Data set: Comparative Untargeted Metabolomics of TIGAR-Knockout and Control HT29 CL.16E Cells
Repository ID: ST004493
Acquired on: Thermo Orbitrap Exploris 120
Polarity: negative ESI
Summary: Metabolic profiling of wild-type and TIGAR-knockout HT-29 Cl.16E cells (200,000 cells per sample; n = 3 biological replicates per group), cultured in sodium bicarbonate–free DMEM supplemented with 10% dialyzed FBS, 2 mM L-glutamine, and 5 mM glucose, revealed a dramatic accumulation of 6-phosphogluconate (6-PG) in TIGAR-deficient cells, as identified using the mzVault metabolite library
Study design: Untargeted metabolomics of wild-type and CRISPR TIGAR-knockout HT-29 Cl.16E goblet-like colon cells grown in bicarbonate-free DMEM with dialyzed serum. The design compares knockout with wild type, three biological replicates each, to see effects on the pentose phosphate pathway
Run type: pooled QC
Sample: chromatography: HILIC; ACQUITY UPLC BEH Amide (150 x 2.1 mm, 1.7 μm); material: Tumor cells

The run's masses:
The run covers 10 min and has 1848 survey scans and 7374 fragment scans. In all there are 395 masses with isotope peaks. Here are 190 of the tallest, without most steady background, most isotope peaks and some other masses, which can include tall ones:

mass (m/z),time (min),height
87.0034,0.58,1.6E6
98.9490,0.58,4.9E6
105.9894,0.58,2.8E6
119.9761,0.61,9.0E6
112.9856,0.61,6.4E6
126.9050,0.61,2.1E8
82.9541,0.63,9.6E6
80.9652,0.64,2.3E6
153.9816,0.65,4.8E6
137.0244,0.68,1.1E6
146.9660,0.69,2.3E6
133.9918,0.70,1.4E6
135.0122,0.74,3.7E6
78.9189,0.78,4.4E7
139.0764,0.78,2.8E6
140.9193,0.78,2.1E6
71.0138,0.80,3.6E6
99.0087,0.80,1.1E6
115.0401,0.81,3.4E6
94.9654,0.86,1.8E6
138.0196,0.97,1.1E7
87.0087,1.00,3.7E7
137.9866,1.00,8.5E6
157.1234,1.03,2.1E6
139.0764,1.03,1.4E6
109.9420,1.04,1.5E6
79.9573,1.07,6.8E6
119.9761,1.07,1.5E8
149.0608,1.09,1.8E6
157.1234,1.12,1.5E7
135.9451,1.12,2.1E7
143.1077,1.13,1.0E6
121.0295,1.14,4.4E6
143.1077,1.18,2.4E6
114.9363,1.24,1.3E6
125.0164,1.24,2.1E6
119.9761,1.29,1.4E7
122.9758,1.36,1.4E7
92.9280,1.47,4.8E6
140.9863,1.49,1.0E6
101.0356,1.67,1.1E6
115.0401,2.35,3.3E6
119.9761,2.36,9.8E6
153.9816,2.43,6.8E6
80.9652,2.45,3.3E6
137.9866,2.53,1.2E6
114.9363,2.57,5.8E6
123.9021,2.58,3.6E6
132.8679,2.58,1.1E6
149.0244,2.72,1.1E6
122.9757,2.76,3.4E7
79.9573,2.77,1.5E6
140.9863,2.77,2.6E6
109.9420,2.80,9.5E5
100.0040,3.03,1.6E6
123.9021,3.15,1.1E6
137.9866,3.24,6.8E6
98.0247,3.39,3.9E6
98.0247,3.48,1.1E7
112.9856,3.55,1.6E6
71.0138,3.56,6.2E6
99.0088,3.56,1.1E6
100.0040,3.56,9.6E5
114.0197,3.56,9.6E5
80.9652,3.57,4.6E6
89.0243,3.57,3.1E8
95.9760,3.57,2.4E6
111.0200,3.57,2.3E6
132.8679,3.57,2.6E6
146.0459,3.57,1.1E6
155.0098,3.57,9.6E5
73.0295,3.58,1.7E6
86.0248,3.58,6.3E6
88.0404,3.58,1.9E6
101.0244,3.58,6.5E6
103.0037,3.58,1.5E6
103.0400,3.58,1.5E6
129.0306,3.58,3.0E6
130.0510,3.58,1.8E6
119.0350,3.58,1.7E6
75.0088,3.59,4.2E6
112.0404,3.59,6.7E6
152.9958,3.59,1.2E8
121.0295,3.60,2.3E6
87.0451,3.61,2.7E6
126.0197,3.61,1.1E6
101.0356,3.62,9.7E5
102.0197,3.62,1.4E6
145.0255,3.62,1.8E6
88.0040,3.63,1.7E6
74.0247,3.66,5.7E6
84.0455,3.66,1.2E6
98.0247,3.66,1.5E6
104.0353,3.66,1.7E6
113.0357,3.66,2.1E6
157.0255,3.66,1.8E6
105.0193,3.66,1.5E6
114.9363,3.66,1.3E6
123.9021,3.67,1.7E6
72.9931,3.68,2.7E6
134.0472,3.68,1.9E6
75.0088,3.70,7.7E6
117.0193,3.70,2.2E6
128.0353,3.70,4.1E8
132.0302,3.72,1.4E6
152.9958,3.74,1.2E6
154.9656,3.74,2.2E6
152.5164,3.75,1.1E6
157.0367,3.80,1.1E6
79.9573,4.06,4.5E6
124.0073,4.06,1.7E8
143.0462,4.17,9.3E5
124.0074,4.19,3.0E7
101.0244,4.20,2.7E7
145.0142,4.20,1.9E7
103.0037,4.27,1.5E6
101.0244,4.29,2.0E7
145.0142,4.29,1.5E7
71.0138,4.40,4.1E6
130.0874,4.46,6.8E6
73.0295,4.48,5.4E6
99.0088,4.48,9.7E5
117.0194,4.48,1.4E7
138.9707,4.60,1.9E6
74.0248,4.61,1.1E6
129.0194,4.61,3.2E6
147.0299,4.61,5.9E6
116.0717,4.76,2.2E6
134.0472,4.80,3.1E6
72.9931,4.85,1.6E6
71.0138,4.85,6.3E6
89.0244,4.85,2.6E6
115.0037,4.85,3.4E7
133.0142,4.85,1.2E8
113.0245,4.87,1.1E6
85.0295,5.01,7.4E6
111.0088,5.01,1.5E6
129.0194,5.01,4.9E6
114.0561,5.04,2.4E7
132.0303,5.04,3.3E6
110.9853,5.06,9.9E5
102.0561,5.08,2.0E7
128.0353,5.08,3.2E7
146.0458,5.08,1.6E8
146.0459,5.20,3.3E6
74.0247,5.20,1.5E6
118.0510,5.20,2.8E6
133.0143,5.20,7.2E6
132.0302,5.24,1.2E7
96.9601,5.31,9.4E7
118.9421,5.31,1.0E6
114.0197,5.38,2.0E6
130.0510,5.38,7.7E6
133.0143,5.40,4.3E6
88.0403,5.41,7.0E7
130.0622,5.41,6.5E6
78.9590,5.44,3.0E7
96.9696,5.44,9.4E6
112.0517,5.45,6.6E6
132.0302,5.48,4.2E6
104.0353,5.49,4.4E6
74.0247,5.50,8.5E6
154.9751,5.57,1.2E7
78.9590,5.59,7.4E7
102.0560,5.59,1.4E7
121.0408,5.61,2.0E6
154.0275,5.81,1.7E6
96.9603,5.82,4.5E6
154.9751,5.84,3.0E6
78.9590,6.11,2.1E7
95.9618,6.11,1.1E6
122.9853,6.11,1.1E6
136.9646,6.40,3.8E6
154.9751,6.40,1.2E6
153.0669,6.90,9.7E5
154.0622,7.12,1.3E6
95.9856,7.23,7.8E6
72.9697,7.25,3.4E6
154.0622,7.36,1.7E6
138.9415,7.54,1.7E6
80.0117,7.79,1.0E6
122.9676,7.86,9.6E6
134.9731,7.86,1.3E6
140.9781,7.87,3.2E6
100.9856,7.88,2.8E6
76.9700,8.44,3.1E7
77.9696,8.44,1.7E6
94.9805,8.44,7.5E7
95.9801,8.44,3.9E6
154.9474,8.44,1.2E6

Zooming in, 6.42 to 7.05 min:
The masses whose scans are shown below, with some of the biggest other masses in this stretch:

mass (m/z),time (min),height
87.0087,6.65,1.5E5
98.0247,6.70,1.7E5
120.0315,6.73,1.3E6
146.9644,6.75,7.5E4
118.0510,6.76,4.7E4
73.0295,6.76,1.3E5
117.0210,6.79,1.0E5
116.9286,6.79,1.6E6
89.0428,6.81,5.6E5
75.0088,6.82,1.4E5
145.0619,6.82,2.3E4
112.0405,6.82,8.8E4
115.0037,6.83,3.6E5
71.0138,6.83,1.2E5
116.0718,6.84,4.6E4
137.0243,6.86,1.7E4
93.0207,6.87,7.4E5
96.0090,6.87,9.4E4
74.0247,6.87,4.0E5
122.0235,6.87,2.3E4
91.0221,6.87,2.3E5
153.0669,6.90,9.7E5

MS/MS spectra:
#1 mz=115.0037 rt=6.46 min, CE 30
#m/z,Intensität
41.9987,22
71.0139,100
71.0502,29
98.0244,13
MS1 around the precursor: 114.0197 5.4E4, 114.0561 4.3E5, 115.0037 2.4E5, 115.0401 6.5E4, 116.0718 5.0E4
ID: The ion is C4H3O4-. Confidence 1.00.
Assigned peaks: m/z 71.0139 C3H3O2- (loss of CO2)

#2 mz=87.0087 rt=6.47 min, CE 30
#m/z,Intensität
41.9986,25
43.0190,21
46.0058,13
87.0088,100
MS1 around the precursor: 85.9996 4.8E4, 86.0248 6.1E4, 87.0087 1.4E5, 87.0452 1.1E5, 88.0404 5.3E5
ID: Best ion formula, uncertain: C3H3O3-. Confidence 0.89. The spectrum may be mixed.
Assigned peaks: m/z 87.0088 C3H3O3- (precursor); m/z 43.0190 C2H3O- (loss of CO2)

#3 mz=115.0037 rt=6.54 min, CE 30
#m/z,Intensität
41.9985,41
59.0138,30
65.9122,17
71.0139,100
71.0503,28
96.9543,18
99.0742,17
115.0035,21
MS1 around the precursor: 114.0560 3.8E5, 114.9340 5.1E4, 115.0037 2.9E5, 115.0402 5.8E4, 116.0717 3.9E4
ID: The ion is C4H3O4-. Confidence 1.00.
Assigned peaks: m/z 115.0035 C4H3O4- (precursor); m/z 71.0139 C3H3O2- (loss of CO2); m/z 59.0138 C2H3O2- (loss of C2O2)

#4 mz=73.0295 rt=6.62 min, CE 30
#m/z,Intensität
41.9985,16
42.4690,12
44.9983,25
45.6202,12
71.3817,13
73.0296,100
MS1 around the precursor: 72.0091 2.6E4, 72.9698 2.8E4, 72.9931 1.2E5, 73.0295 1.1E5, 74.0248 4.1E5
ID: C3H5O2-; most likely C3H6O2 as [M-H]-. No structure assigned. The spectrum may be mixed.

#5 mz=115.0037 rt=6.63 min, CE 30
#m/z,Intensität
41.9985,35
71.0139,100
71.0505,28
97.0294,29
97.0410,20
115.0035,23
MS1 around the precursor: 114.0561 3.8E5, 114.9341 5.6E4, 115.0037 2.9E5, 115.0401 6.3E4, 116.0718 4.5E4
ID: The ion is C4H3O4-.

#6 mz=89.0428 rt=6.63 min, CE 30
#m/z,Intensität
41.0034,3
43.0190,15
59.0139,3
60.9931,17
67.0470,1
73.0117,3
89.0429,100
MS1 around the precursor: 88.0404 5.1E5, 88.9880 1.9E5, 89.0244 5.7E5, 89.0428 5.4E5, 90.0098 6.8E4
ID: Best ion formula, uncertain: C4H9S-. The spectrum may be mixed.

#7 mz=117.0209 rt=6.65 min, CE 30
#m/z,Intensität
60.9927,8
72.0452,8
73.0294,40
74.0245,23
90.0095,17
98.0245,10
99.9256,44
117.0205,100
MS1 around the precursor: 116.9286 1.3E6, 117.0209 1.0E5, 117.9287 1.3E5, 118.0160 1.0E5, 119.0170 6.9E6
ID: Precursor loses HCN to 90.0095. Low-mass fragments fit 73.0294 C3H5O2-. The spectrum may be mixed.

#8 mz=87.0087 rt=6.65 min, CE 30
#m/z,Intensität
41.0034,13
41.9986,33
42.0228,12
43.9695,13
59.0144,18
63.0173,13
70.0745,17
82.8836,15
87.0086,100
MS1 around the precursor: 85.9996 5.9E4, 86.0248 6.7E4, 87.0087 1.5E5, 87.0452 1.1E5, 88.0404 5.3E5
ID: Best ion formula, uncertain: C3H3O3-.

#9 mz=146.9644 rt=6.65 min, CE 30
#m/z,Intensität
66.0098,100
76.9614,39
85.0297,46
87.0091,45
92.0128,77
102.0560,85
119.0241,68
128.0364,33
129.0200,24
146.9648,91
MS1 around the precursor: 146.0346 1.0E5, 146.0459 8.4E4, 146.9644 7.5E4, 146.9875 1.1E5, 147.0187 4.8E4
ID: Best ion formula, uncertain: C3HClF3O-. What was isolated is the M+2 isotope of that ion. The spectrum may be mixed.

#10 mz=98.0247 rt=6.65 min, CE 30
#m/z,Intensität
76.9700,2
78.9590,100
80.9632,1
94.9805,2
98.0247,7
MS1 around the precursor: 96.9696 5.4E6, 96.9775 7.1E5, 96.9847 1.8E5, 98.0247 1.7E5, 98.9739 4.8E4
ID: Best ion formula, uncertain: C4H4NO2-.

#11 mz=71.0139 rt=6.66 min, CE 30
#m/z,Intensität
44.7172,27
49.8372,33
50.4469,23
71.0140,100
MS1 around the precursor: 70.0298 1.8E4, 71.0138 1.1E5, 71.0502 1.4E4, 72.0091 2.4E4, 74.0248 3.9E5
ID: Best ion formula, uncertain: C3H3O2-. Possibly formed in the source.

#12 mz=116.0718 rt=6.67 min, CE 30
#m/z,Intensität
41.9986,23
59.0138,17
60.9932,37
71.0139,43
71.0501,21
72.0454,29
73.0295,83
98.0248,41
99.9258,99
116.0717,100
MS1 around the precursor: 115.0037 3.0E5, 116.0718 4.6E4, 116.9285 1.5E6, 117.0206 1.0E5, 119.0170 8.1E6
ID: C5H10NO2-; most likely C5H11NO2 as [M-H]-. No structure assigned. Confidence 0.95. The spectrum may be mixed.
Assigned peaks: m/z 116.0717 C5H10NO2- (precursor); m/z 73.0295 C3H5O2- (loss of C2H5N); m/z 72.0454 C3H6NO- (loss of C2H4O); m/z 71.0501 C4H7O- (loss of CH3NO); m/z 71.0139 C3H3O2- (loss of C2H7N); m/z 59.0138 C2H3O2- (loss of C3H7N); m/z 41.9986 CNO- (loss of C4H10O)

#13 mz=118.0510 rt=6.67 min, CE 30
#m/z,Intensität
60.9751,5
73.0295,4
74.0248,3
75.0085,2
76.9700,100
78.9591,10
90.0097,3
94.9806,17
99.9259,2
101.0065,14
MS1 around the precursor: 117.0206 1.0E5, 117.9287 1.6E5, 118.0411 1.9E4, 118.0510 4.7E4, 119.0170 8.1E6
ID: Best ion formula, uncertain: C4H8NO3-. Some main peaks are unassigned, so the spectrum may be mixed. The spectrum may be mixed.

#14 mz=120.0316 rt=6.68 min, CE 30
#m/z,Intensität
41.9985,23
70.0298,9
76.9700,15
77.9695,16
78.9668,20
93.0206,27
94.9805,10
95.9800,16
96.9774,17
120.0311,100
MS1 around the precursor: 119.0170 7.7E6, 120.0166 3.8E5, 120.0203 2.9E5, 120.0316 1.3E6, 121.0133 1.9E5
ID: The ion is C4H2N5-.

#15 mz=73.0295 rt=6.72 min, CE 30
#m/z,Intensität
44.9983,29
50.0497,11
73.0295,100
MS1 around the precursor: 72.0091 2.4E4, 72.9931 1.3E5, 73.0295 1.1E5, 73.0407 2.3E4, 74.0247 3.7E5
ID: The ion is C3H5O2-. Confidence 0.99. The spectrum may be mixed.
Chance of each structure for C3H6O2 [M-H]-: propionate, CCC(=O)O 0.08; Hydroxyacetone, CC(=O)CO 0.03; not listed 0.89
Assigned peaks: m/z 73.0295 C3H5O2- (precursor); m/z 44.9983 CHO2- (loss of C2H4)

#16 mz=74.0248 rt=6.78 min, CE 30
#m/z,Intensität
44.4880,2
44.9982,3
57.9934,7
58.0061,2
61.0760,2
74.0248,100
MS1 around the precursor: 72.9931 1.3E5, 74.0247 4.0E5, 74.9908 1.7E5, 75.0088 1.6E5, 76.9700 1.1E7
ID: [M-H]- of C2H5NO2, probably Acetohydroxamic acid, CC(=O)NO. Confidence 0.71. Likely class: Carboxylic acids and derivatives.
Chance of each structure for C2H5NO2 [M-H]-: Acetohydroxamic acid, CC(=O)NO 0.71; Glycine, NCC(=O)O 0.05; not listed 0.24
Assigned peaks: m/z 74.0248 C2H4NO2- (precursor); m/z 57.9934 CNO2- (loss of CH4); m/z 44.9982 CHO2- (loss of CH3N)

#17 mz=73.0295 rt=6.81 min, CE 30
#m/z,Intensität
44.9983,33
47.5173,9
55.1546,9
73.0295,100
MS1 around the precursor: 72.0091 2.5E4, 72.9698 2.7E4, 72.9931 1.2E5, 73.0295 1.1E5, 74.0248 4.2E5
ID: The ion is C3H5O2-. This scan alone may not settle the call. Confidence 0.97. The spectrum may be mixed.
Chance of each structure for C3H6O2 [M-H]-: propionate, CCC(=O)O 0.07; Hydroxyacetone, CC(=O)CO 0.03; not listed 0.90
Assigned peaks: m/z 73.0295 C3H5O2- (precursor); m/z 44.9983 CHO2- (loss of C2H4)

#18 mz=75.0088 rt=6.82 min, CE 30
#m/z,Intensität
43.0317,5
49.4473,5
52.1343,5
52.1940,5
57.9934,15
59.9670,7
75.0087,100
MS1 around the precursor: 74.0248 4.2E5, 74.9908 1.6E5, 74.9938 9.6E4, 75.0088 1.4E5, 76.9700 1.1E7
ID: Best ion formula, uncertain: C2H3O3-. The spectrum may be mixed.

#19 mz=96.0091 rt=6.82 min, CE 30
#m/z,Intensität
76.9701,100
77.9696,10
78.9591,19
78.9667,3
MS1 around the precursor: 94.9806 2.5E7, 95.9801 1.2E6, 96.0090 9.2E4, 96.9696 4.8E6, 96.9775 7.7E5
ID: Best ion formula, uncertain: C4H2NO2-. Some main peaks are unassigned, so the spectrum may be mixed. The spectrum may be mixed.

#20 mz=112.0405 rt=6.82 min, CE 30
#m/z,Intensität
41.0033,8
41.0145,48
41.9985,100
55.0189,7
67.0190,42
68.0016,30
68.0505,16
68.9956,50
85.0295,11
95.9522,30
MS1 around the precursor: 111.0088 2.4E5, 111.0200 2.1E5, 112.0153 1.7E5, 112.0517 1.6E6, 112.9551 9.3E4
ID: The ion is C5H6NO2-. Confidence 0.97.
Assigned peaks: m/z 85.0295 C4H5O2- (loss of HCN); m/z 68.0505 C4H6N- (loss of CO2); m/z 67.0190 C4H3O- (loss of CH3NO); m/z 55.0189 C3H3O- (loss of C2H3NO); m/z 41.9985 CNO- (loss of C4H6O); m/z 41.0033 C2HO- (loss of C3H5NO)

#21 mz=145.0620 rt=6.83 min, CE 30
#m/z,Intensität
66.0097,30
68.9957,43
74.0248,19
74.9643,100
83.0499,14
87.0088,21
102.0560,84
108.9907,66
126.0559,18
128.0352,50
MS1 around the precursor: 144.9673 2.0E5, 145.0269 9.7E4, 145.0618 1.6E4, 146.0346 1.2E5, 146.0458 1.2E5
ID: C5H9N2O3-; most likely C5H10N2O3 as [M-H]-. No structure assigned. The spectrum may be mixed.

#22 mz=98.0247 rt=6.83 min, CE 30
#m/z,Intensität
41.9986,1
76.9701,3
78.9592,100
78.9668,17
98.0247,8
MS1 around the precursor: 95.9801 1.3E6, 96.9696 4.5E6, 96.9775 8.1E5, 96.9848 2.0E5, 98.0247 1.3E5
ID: Best ion formula, uncertain: C4H4NO2-. Some main peaks are unassigned, so the spectrum may be mixed.

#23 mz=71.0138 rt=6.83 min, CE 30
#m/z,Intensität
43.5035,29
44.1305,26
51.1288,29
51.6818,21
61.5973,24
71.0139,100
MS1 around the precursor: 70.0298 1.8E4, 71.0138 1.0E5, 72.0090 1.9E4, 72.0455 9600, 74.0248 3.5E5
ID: Best ion formula, uncertain: C3H3O2-. Possibly formed in the source. Some main peaks are unassigned, so the spectrum may be mixed.

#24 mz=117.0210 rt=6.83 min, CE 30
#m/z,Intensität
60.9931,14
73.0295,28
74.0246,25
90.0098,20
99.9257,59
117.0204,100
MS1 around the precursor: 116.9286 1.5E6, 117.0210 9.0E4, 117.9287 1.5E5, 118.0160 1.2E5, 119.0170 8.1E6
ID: Precursor loses HCN to 90.0098. Low-mass fragments fit 73.0295 C3H5O2-. The spectrum may be mixed.

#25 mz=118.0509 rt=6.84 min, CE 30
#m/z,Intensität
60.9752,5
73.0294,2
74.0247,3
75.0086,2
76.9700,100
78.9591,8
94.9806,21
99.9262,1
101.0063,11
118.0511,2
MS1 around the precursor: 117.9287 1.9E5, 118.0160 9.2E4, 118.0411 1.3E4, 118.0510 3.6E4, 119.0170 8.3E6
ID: Best ion formula, uncertain: C4H8NO3-. Some main peaks are unassigned, so the spectrum may be mixed. The spectrum may be mixed.

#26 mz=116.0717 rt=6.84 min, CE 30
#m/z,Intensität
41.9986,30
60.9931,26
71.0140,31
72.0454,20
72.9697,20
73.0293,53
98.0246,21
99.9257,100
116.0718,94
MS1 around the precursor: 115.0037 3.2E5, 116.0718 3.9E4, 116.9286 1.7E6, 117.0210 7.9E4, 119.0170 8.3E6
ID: C5H10NO2-; most likely C5H11NO2 as [M-H]-. No structure assigned. The spectrum may be mixed.

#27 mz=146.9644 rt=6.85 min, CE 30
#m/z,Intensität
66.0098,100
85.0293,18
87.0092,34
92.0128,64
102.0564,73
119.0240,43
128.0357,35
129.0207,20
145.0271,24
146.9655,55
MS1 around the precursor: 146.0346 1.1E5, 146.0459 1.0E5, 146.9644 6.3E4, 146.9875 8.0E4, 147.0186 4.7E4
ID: Best ion formula, uncertain: C3HClF3O-. What was isolated is the M+2 isotope of that ion. The spectrum may be mixed.

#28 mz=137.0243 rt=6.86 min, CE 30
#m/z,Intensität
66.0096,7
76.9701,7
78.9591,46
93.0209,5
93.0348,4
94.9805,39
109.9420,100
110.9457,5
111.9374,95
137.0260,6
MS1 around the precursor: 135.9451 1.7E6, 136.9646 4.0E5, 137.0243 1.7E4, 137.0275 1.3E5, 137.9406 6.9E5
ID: C7H5O3-; most likely C7H6O3 as [M-H]-. No structure assigned. Some main peaks are unassigned, so the spectrum may be mixed. The spectrum may be mixed.

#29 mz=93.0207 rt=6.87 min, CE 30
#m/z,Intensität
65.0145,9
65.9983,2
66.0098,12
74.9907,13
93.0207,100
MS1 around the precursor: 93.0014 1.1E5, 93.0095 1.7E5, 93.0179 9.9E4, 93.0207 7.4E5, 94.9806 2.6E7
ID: C3HN4-; most likely C3H2N4 as [M-H]-. No structure assigned.

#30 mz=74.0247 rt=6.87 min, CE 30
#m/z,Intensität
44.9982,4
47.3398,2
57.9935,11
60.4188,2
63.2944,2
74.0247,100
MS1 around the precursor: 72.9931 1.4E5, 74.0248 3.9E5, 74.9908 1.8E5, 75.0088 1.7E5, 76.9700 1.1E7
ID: C2H4NO2-; most likely C2H5NO2 as [M-H]-. No structure assigned. Confidence 0.95.
Chance of each structure for C2H5NO2 [M-H]-: Acetohydroxamic acid, CC(=O)NO 0.22; not listed 0.78
Assigned peaks: m/z 74.0247 C2H4NO2- (precursor); m/z 57.9935 CNO2- (loss of CH4); m/z 44.9982 CHO2- (loss of CH3N)

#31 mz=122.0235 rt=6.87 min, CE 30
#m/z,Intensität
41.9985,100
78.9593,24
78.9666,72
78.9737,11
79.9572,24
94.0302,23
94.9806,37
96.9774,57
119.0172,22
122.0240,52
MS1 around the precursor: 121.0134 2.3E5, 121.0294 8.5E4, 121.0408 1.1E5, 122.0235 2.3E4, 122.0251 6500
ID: Low-mass fragments fit 94.0302 C5H4NO-. The spectrum may be mixed.

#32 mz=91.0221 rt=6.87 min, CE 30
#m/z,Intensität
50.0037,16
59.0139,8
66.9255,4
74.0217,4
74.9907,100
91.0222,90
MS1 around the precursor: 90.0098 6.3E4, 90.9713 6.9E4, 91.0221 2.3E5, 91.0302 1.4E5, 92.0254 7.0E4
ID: No confident match or formula. The spectrum may be mixed.

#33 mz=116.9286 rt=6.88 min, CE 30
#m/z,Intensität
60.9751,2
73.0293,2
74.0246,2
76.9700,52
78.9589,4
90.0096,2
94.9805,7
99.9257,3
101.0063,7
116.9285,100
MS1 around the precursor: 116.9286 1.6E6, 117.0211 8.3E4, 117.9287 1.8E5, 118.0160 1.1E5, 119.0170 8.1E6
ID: Likely inorganic or metal-containing ion. Confidence 0.80.

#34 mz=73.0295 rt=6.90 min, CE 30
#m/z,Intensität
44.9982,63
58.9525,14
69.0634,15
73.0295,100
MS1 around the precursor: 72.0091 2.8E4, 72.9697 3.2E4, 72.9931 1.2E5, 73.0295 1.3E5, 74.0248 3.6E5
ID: The ion is C3H5O2-. Confidence 1.00. The spectrum may be mixed.
Chance of each structure for C3H6O2 [M-H]-: propionate, CCC(=O)O 0.13; not listed 0.87
Assigned peaks: m/z 73.0295 C3H5O2- (precursor); m/z 44.9982 CHO2- (loss of C2H4)

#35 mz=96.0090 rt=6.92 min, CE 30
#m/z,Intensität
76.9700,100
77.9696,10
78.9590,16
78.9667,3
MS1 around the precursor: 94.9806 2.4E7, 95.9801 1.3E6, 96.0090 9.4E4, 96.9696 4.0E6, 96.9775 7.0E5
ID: Best ion formula, uncertain: C4H2NO2-. Some main peaks are unassigned, so the spectrum may be mixed. The spectrum may be mixed.

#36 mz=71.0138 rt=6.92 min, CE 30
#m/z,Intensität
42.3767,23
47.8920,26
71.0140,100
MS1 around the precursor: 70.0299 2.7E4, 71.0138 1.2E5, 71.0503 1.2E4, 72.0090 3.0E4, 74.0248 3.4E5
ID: Best ion formula, uncertain: C3H3O2-. Possibly formed in the source.

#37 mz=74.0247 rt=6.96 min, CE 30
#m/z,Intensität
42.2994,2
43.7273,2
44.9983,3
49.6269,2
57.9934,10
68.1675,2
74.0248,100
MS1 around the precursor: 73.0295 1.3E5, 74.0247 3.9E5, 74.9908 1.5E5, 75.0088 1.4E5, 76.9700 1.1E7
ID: C2H4NO2-; most likely C2H5NO2 as [M-H]-. No structure assigned. Confidence 0.95.
Chance of each structure for C2H5NO2 [M-H]-: Acetohydroxamic acid, CC(=O)NO 0.11; not listed 0.89
Assigned peaks: m/z 74.0248 C2H4NO2- (precursor); m/z 57.9934 CNO2- (loss of CH4); m/z 44.9983 CHO2- (loss of CH3N)

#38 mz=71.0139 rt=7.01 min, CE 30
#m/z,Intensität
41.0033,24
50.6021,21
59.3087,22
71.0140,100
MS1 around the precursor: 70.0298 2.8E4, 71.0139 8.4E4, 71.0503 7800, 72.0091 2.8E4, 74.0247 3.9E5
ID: Best ion formula, uncertain: C3H3O2-. Possibly formed in the source.

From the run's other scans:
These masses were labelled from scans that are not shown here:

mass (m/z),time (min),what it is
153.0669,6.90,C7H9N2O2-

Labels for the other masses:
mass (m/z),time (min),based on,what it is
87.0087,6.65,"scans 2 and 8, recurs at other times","tentatively C3H3O3- (the spectrum may be mixed) (perhaps background, or a peak's tail)"
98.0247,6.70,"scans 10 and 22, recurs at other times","tentatively C4H4NO2- (perhaps background, or a peak's tail)"
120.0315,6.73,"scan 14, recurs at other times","probably C4H2N5- (perhaps background, or a peak's tail)"
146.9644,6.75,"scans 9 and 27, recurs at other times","perhaps an isotope peak of C3HClF3O- (perhaps background, or a peak's tail)"
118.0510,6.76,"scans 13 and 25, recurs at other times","tentatively C4H8NO3- (the spectrum may be mixed) (perhaps background, or a peak's tail)"
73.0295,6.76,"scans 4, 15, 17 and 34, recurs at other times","probably C3H6O2 [M-H]- (the spectrum may be mixed) (perhaps background, or a peak's tail)"
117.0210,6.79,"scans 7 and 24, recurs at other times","unassigned (perhaps background, or a peak's tail)"
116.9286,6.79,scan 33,probably an inorganic or metal-containing ion
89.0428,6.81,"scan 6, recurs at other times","tentatively C4H9S- (the spectrum may be mixed) (perhaps background, or a peak's tail)"
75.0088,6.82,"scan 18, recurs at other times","tentatively C2H3O3- (the spectrum may be mixed) (perhaps background, or a peak's tail)"
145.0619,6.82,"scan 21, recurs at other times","probably C5H10N2O3 [M-H]- (the spectrum may be mixed) (perhaps background, or a peak's tail)"
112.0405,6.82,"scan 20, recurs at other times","C5H6NO2- (perhaps background, or a peak's tail)"
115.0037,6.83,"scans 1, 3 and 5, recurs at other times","C4H3O4- (perhaps background, or a peak's tail)"
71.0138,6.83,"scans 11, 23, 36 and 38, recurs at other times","tentatively C3H3O2- (perhaps background, or a peak's tail)"
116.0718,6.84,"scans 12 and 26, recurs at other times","probably C5H11NO2 [M-H]- (the spectrum may be mixed) (perhaps background, or a peak's tail)"
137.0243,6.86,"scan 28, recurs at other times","probably C7H6O3 [M-H]- (the spectrum may be mixed) (perhaps background, or a peak's tail)"
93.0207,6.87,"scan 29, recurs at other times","probably C3H2N4 [M-H]- (perhaps background, or a peak's tail)"
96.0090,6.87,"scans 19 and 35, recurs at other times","tentatively C4H2NO2- (the spectrum may be mixed) (perhaps background, or a peak's tail)"
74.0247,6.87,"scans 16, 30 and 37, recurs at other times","likely Acetohydroxamic acid, C2H5NO2 [M-H]- (perhaps background, or a peak's tail)"
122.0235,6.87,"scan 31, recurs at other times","unassigned (perhaps background, or a peak's tail)"
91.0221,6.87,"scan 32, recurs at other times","unassigned (perhaps background, or a peak's tail)"